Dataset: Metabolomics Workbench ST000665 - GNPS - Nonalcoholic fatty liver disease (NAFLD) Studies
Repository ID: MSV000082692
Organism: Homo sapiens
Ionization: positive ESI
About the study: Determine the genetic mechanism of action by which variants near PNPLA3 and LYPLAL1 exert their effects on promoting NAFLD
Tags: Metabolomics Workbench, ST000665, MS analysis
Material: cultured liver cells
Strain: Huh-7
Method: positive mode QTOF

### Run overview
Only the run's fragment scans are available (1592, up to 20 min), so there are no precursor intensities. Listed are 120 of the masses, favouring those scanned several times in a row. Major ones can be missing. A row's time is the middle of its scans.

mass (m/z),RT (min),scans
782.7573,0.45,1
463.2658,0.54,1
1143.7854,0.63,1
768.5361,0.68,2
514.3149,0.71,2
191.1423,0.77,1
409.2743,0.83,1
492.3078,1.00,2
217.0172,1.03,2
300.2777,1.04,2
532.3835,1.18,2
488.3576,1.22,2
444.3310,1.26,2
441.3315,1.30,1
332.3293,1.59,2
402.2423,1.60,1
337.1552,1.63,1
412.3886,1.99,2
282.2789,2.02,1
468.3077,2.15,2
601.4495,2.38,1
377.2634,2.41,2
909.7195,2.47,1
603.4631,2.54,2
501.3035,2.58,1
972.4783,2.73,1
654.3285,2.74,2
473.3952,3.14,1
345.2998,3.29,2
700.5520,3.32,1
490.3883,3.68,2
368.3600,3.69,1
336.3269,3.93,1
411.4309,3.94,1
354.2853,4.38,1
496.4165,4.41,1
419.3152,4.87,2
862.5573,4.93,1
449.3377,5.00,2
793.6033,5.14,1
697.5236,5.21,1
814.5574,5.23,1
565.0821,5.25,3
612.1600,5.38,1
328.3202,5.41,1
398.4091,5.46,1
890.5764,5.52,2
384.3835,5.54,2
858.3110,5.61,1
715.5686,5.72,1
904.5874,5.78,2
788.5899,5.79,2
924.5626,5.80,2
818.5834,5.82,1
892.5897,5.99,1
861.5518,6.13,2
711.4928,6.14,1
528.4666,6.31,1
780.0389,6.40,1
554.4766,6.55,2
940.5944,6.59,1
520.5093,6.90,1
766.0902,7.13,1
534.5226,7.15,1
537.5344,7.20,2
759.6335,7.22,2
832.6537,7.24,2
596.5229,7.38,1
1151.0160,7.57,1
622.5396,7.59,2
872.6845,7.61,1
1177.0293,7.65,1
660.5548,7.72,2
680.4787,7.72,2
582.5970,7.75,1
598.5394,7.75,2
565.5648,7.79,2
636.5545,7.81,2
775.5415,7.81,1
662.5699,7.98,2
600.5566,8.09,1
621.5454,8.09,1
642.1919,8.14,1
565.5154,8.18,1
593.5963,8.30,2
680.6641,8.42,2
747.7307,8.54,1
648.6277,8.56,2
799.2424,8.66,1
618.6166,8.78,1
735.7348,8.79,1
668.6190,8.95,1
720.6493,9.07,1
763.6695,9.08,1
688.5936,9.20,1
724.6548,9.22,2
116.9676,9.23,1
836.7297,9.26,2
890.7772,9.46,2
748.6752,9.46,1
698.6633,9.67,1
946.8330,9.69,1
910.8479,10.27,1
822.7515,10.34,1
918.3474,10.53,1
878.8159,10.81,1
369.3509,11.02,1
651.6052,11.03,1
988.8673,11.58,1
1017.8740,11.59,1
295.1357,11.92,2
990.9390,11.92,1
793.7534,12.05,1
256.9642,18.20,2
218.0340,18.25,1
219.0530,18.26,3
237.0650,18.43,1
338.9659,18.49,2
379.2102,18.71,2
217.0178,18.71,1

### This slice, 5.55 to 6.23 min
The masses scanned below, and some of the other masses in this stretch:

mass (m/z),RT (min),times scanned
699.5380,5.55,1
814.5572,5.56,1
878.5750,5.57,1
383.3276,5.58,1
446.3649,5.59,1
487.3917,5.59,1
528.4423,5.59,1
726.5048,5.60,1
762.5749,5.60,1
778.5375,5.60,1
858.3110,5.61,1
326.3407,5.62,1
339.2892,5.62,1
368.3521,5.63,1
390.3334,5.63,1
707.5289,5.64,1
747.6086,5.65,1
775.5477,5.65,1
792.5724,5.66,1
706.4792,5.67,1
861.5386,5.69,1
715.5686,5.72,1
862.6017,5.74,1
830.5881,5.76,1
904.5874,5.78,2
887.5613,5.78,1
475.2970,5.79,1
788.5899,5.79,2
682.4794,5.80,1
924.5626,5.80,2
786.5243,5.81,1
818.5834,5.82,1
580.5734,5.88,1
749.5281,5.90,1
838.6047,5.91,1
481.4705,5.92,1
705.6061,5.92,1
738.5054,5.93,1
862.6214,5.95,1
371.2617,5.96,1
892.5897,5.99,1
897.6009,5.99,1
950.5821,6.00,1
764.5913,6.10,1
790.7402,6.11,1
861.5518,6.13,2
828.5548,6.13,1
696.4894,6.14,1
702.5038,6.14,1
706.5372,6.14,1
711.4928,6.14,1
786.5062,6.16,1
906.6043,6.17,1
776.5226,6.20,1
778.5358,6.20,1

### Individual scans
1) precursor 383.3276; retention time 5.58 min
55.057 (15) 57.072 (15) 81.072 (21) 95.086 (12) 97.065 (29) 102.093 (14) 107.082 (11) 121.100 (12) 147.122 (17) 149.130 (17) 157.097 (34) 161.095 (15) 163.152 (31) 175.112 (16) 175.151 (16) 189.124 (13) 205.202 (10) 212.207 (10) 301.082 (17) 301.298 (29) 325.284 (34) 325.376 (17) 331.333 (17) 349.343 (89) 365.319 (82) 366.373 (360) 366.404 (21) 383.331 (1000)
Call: Ion formula probably C27H43O+. This spectrum alone may not be enough to confirm it.

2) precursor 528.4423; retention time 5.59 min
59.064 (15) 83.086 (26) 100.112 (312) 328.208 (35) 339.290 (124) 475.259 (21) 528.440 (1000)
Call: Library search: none. Ranked ion formulas (unconfirmed): C31H62NO3S+, score 0.21; C34H58NO3+, score 0.12. Low-mass fragments fit 100.112 C6H14N+, 83.086 C6H11+.

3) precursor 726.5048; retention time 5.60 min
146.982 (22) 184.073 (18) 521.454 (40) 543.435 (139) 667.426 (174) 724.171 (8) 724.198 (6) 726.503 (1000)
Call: Composition C38H74NNaO8P+; not identified further. Class: Glycerophospholipids.
Assigned peaks: 146.982: C2H5NaO4P+; 726.503: precursor

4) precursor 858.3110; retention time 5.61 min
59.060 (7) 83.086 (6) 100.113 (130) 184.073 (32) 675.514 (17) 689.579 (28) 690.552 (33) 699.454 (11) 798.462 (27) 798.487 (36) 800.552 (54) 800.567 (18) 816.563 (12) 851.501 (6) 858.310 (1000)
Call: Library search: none. No confident formula. Low-mass fragments fit 100.113 C6H14N+, 59.060 C2H7N2+.

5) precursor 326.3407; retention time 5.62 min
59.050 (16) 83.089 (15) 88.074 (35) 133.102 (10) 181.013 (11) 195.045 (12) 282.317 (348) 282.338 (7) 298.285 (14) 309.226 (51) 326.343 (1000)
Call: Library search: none. Ranked ion formulas (unconfirmed): C21H44NO+, score 0.77. Top candidate: [M+H]+ of C21H43NO. Assuming C21H44NO+: peaks explained: 282.317 C19H40N+, 59.050 C3H7O+.

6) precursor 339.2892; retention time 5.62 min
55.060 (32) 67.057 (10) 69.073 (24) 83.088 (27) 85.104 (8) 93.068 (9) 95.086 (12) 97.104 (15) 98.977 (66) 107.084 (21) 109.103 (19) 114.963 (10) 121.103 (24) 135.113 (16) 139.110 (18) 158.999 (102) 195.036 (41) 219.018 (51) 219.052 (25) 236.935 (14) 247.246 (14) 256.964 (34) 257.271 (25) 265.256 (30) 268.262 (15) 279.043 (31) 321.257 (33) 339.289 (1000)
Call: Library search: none. No confident formula. Low-mass fragments fit 95.086 C7H11+.

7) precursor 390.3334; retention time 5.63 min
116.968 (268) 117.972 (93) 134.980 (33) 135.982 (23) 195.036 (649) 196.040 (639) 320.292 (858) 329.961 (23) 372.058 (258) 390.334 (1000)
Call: Composition C23H45NNaO2+; not identified further. This ion alone may not settle the call.

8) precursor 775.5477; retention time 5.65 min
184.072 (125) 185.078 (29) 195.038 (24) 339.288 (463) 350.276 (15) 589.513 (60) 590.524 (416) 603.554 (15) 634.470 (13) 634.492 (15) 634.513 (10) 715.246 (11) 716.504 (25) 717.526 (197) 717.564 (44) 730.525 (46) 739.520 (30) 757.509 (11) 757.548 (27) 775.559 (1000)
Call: Ion formula probably C42H80O10P+.
Assigned peaks: 339.288: C21H39O3+; 590.524: C38H70O4+•

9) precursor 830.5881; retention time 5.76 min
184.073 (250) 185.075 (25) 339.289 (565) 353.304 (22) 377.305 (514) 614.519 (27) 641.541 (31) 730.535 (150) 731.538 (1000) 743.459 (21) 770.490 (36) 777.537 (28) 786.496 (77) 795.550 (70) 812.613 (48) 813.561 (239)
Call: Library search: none. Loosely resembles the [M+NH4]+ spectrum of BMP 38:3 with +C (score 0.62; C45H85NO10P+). No confident formula.

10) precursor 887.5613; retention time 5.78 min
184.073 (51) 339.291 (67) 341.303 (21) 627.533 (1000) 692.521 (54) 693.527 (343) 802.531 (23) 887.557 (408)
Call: Tentatively the lipid PI 38:4 (C47H83O13P, [M+H]+).
Assigned peaks: 339.291: C21H39O3+; 627.533: C41H71O4+; 887.557: precursor

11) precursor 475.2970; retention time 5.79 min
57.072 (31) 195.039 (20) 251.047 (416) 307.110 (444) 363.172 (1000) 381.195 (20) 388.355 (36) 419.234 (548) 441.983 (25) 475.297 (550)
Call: [M+H]+ of C28H43O4P; best candidate, uncertain: bis(2,4-ditert-butylphenyl) hydrogen phosphate, CC(C)(C)c1ccc(OP(=O)(O)Oc2ccc(C(C)(C)C)cc2C(C)(C)C)c(C(C)(C)C)c1. Class: Organic phosphoric acids and derivatives.
Chance of each structure for C28H43O4P [M+H]+: bis(2,4-ditert-butylphenyl) hydrogen phosphate, CC(C)(C)c1ccc(OP(=O)(O)Oc2ccc(C(C)(C)C)cc2C(C)(C)C)c(C(C)(C)C)c1: 0.59; something else: 0.41
Assigned peaks: 251.047: C12H12O4P+; 307.110: C16H20O4P+; 363.172: C20H28O4P+; 419.234: C24H36O4P+ (loss of C4H8); 475.297: precursor

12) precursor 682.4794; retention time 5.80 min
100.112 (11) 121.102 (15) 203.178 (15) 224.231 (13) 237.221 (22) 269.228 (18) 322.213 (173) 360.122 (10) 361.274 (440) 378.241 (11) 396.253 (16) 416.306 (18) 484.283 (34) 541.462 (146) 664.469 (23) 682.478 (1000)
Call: Ion formula probably C38H69NO7P+.
Assigned peaks: 237.221: C16H29O+; 269.228: C20H29+; 322.213: C15H33NO4P+; 361.274: C23H37O3+; 484.283: C25H43NO6P+; 541.462: C36H61O3+; 664.469: C38H67NO6P+ (loss of H2O); 682.478: precursor

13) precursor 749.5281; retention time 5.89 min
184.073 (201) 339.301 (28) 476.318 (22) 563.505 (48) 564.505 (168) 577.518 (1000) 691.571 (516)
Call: Likely formula C40H77O10P ([M+H]+, ion C40H78O10P+). Class: Glycerophospholipids.
Assigned peaks: 563.505: C36H67O4+; 577.518: C37H69O4+

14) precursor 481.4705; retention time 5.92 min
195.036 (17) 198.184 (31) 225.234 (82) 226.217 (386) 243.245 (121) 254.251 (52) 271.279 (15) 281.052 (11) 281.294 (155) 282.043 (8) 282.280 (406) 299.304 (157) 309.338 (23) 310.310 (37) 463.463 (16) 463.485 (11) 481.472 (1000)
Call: Likely formula C30H60N2O2 ([M+H]+, ion C30H61N2O2+). A better scan would help confirm this.
Chance of each structure for C30H60N2O2 [M+H]+: CCCCCCCCCCCCCCCC(=O)NCCNC(=O)CCCCCCCCCCC (in silico): 0.16; N-[2-(tetradecanoylamino)ethyl]tetradecanamide, CCCCCCCCCCCCCC(=O)NCCNC(=O)CCCCCCCCCCCCC: 0.07; something else: 0.77
Assigned peaks: 226.217: C14H28NO+; 281.294: C18H37N2+; 282.280: C18H36NO+; 310.310: C20H40NO+; 481.472: precursor

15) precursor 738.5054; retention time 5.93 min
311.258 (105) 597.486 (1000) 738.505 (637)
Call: Composition C41H73NO8P+; not identified further.

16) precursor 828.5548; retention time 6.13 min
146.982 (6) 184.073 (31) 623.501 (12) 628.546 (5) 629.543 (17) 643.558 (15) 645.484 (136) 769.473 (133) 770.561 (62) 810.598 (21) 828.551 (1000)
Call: Likely formula C46H80NO8P ([M+Na]+, ion C46H80NNaO8P+).

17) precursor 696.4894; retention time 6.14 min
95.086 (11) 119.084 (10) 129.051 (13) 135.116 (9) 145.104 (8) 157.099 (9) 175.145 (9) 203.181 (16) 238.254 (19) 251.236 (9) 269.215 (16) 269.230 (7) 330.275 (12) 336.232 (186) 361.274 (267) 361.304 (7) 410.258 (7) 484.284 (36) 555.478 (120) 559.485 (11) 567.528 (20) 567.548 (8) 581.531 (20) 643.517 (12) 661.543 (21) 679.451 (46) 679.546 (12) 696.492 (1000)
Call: Tentatively the lipid PE O-34:5 (C39H70NO7P, [M+H]+).
Assigned peaks: 95.086: C7H11+; 203.181: C15H23+; 238.254: C16H32N+; 361.274: C23H37O3+; 484.284: C25H43NO6P+; 555.478: C37H63O3+; 559.485: C33H68O4P+; 696.492: precursor

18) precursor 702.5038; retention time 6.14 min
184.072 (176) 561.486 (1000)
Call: Ion formula probably C38H73NO8P+. Class: Glycerophospholipids.
Assigned peaks: 184.072: C5H15NO4P+; 561.486: C36H65O4+

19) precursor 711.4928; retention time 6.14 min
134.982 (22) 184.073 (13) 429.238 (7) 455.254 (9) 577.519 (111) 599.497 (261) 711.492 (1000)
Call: Composition C38H73NaO8P+; not identified further.

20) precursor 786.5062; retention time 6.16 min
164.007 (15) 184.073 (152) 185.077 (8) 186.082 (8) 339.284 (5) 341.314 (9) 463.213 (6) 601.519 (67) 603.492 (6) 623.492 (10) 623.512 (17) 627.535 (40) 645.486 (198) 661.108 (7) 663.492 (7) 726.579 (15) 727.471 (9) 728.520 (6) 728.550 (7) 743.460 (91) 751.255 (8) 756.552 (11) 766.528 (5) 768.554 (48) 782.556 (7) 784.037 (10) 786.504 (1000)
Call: Ion formula probably C43H74NNaO8P+. Class: Glycerophospholipids.
Assigned peaks: 164.007: C2H8NNaO4P+; 743.460: C41H69NaO8P+ (loss of C2H5N); 786.504: precursor

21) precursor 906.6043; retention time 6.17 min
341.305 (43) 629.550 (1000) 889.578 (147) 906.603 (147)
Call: Tentatively the lipid PI 38:3 (C47H85O13P, [M+NH4]+).
Assigned peaks: 341.305: C21H41O3+; 629.550: C41H73O4+; 889.578: C47H86O13P+ (loss of NH3); 906.603: precursor

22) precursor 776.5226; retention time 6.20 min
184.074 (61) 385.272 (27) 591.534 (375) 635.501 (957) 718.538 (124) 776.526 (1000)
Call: Composition C44H75NO8P+; not identified further.

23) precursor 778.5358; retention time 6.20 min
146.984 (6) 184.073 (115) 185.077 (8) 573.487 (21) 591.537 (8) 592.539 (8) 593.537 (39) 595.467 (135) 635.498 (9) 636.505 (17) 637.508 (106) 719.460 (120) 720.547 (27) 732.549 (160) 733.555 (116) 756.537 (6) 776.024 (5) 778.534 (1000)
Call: Composition C44H77NO8P+; not identified further.
Assigned peaks: 184.073: C5H15NO4P+; 573.487: C37H65O4+; 591.537: C38H71O4+; 719.460: C41H68O8P+ (loss of C3H9N); 720.547: C43H77O6P+•; 778.534: precursor

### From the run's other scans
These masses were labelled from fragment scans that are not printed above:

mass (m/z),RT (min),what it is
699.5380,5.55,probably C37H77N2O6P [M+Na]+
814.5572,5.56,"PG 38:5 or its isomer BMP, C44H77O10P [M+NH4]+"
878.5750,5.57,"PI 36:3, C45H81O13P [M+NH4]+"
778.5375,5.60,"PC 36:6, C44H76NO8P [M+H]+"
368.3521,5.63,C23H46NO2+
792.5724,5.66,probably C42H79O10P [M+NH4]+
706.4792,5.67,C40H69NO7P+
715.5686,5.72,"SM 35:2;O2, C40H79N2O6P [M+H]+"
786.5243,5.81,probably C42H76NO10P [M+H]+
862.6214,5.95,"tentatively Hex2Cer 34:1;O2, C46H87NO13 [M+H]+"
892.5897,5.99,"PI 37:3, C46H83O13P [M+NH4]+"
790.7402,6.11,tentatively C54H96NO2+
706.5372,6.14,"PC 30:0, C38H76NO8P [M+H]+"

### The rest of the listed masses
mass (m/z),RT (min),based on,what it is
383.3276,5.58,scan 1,tentatively C27H43O+
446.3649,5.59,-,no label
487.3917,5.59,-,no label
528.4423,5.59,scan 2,no label
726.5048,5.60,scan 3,C38H74NNaO8P+
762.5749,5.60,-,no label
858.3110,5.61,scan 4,no label
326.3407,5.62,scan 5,no label
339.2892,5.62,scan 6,no label
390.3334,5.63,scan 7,probably C23H45NNaO2+
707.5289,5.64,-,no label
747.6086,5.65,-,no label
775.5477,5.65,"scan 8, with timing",probably [M+H]+ of the molecule that gives 792.5724 (C42H79O10P)
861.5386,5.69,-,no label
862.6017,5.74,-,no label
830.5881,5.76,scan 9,no label
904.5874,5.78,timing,probably [M+NH4]+ of the molecule that gives 887.5613 (tentatively PI 38:4)
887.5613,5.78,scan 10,"tentatively PI 38:4, C47H83O13P [M+H]+"
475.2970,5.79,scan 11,"tentatively bis(2,4-ditert-butylphenyl) hydrogen phosphate, C28H43O4P [M+H]+, usually a lab contaminant"
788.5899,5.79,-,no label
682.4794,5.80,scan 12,tentatively C38H69NO7P+
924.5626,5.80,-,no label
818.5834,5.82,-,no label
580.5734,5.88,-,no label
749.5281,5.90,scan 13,probably C40H77O10P [M+H]+
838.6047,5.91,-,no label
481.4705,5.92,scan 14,probably C30H60N2O2 [M+H]+
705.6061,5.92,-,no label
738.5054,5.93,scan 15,probably C41H73NO8P+
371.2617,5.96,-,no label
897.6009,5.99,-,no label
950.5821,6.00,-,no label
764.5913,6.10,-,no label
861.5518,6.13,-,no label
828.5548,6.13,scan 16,probably C46H80NO8P [M+Na]+
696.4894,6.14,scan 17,"tentatively PE O-34:5, C39H70NO7P [M+H]+"
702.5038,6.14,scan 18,tentatively C38H73NO8P+
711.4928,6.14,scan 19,probably C38H73NaO8P+
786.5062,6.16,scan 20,tentatively C43H74NNaO8P+
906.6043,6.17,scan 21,"tentatively PI 38:3, C47H85O13P [M+NH4]+"
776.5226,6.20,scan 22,probably C44H75NO8P+
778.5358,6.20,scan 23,C44H77NO8P+

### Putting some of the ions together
- At 5.66 min, 2 masses probably come from one molecule, C42H79O10P: 792.5724 [M+NH4]+ and 775.5477 [M+H]+.
- At 5.78 min, 2 masses probably come from one molecule, tentatively PI 38:4 (C47H83O13P): 887.5613 [M+H]+ and 904.5874 [M+NH4]+.